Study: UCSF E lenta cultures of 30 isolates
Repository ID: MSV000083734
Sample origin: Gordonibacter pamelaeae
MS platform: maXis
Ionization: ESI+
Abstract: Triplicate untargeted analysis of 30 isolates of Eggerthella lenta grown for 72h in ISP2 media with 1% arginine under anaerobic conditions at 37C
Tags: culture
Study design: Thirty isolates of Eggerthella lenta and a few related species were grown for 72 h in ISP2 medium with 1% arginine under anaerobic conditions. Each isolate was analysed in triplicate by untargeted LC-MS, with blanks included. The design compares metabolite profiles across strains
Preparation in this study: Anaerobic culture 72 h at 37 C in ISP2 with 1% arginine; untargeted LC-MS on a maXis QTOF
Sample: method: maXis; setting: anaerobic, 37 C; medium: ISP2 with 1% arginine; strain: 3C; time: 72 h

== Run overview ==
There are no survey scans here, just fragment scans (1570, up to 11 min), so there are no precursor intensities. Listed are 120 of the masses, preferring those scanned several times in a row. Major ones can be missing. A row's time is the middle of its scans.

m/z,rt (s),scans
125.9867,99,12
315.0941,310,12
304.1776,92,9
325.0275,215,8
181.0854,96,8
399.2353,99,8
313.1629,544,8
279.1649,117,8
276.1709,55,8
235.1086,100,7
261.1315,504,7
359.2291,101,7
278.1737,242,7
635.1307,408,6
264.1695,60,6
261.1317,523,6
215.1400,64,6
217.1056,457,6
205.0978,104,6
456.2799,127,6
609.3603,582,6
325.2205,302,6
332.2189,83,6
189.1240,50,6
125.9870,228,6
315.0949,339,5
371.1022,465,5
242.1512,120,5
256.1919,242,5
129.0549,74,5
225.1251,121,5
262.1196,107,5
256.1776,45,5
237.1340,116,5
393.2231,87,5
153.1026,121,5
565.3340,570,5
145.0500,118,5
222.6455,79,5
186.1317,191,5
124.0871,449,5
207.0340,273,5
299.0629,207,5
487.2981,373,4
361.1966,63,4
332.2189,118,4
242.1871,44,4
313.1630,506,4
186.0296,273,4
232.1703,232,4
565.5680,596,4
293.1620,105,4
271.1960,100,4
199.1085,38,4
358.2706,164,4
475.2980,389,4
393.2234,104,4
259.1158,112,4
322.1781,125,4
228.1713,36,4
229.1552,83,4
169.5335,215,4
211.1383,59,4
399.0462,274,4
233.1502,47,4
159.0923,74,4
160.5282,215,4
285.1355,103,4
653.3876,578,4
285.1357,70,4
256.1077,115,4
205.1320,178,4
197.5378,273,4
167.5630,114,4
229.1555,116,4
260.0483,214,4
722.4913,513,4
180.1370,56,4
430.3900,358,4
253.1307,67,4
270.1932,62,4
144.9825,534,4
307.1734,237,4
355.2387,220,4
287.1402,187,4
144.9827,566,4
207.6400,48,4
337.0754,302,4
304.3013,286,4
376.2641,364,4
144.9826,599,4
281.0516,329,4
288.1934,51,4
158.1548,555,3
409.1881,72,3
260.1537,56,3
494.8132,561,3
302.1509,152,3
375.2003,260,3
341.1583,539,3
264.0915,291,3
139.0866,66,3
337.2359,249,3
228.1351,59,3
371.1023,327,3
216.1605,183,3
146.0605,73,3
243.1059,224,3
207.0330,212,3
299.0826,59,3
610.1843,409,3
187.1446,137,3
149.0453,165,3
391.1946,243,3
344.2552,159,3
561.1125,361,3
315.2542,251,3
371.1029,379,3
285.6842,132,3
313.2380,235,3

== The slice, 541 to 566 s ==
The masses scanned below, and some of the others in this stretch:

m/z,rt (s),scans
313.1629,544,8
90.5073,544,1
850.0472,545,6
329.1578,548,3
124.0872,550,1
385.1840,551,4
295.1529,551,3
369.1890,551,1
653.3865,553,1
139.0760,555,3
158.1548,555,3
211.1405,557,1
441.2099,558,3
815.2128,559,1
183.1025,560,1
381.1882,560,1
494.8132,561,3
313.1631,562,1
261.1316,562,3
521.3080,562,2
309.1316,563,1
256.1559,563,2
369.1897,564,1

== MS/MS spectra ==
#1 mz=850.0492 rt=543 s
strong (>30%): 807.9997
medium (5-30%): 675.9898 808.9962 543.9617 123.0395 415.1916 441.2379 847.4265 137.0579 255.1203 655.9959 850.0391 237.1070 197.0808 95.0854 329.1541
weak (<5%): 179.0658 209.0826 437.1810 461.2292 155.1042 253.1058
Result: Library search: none. No confident formula. Losses from the precursor: C3H6 to 807.9997. By mass alone: 95.0854 C7H11+.

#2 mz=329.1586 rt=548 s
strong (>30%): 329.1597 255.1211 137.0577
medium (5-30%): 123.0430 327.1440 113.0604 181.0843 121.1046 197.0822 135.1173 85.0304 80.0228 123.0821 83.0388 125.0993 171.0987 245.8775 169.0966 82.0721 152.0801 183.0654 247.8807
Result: Tentative composition C14H26NaO7+. Another ion of the same compound would help confirm this.

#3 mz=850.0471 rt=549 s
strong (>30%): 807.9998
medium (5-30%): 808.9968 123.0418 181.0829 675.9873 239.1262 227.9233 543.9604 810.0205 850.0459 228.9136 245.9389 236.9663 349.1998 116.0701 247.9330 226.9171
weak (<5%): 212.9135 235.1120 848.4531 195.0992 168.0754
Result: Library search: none. No confident formula. Losses from the precursor: C3H6 to 807.9998. By mass alone: 116.0701 C5H10NO2+.

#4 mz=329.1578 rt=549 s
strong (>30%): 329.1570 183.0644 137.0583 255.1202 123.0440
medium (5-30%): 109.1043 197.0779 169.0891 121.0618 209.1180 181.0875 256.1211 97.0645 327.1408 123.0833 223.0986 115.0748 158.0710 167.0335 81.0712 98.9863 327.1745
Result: Tentative composition C14H26NaO7+. Another ion of the same compound would help confirm this.

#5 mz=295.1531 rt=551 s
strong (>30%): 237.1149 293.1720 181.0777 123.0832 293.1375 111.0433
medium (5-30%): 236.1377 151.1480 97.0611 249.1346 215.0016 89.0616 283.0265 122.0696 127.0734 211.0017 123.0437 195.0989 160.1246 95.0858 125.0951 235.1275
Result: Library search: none. No confident formula. By mass alone: 151.1480 C11H19+, 95.0858 C7H11+.

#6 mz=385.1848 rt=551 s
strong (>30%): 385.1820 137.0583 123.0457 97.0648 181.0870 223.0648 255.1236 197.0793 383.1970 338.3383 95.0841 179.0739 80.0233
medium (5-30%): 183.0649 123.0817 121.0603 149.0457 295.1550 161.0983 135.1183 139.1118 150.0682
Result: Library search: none. No confident formula. By mass alone: 123.0817 C8H11O+.

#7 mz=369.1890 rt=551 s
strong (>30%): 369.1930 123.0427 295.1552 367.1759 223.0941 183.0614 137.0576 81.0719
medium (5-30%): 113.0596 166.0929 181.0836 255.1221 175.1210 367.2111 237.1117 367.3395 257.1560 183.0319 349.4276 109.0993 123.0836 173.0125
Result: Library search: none. No confident formula.

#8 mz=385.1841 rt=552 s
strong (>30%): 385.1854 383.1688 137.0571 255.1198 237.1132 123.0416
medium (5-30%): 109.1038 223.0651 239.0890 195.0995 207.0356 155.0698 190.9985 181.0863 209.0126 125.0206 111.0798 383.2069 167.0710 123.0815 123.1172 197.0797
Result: Tentative composition C19H29O8+. This scan alone may not settle the call.

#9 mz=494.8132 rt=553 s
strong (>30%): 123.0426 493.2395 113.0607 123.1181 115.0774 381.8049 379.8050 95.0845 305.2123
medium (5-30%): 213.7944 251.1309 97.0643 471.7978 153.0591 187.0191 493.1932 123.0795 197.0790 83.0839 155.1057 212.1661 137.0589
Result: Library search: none. No confident formula. By mass alone: 113.0607 C6H9O2+.

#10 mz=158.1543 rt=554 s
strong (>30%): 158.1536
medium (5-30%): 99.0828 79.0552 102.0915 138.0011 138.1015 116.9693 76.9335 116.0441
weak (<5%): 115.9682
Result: C9H20NO+; most likely C9H19NO as [M+H]+. No structure assigned.

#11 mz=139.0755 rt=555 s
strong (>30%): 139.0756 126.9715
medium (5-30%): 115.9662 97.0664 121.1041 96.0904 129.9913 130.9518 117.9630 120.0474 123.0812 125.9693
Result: C8H11O2+; most likely C8H10O2 as [M+H]+. No structure assigned.

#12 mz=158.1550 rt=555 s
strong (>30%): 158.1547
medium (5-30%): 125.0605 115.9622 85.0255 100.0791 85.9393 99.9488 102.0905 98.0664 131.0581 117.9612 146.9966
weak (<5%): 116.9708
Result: Ion formula C9H20NO+; adduct and structure open. This scan alone may not settle the call.

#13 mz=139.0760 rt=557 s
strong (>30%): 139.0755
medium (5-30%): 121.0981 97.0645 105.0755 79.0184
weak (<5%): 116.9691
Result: C8H11O2+; most likely C8H10O2 as [M+H]+. No structure assigned.

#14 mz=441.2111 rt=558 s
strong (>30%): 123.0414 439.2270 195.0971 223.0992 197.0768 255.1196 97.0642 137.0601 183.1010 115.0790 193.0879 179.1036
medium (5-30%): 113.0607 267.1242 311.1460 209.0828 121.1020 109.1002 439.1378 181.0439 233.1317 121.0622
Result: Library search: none. No confident formula. By mass alone: 121.1020 C9H13+, 113.0607 C6H9O2+.

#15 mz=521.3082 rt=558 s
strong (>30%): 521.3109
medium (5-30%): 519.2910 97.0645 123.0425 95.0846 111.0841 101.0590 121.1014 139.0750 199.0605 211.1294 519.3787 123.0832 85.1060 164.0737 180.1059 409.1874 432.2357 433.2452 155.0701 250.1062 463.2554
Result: Tentative composition C27H46NaO8+. This scan alone may not settle the call.

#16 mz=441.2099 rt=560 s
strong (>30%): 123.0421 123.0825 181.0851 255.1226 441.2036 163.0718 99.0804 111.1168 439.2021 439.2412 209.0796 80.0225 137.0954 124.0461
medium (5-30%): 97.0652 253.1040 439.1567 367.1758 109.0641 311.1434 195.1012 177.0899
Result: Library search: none. No confident formula. By mass alone: 111.1168 C8H15+, 97.0652 C6H9O+.

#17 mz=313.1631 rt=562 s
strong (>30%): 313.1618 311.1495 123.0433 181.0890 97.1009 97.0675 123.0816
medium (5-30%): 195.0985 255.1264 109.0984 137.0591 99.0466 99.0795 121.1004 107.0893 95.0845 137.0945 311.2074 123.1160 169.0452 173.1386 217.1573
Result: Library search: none. No confident formula. By mass alone: 123.0816 C8H11O+, 97.1009 C7H13+.

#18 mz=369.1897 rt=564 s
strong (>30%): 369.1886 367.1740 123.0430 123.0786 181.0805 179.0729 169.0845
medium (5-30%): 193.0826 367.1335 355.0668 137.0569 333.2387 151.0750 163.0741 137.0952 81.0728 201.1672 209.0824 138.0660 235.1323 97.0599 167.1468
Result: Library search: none. No confident formula. By mass alone: 138.0660 C6H8N3O+.

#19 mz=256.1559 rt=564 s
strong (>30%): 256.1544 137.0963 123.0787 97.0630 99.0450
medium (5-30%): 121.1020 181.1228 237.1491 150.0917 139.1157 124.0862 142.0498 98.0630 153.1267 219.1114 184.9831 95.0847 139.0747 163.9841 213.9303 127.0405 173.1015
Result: Tentative composition C13H22NO4+. This scan alone may not settle the call.

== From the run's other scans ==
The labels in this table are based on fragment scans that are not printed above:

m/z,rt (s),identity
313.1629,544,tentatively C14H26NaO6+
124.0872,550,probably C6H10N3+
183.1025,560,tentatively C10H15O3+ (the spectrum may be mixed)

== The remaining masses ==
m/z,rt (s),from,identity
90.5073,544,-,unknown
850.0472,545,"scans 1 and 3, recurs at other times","unknown (perhaps background, or a peak's tail)"
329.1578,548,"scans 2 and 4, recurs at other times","tentatively C14H26NaO7+ (perhaps background, or a peak's tail)"
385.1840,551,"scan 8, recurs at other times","tentatively C19H29O8+ (perhaps background, or a peak's tail)"
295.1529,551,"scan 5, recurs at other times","unknown (perhaps background, or a peak's tail)"
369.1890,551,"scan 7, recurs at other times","unknown (perhaps background, or a peak's tail)"
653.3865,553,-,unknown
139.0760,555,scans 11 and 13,probably C8H10O2 [M+H]+
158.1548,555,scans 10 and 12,probably C9H19NO [M+H]+
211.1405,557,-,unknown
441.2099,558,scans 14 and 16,unknown
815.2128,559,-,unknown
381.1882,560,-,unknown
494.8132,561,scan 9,unknown
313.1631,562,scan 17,unknown
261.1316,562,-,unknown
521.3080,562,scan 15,"tentatively C27H46NaO8+, in a PEG-type series, so probably a contaminant"
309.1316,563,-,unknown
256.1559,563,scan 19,tentatively C13H22NO4+
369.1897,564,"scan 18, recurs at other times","unknown (perhaps background, or a peak's tail)"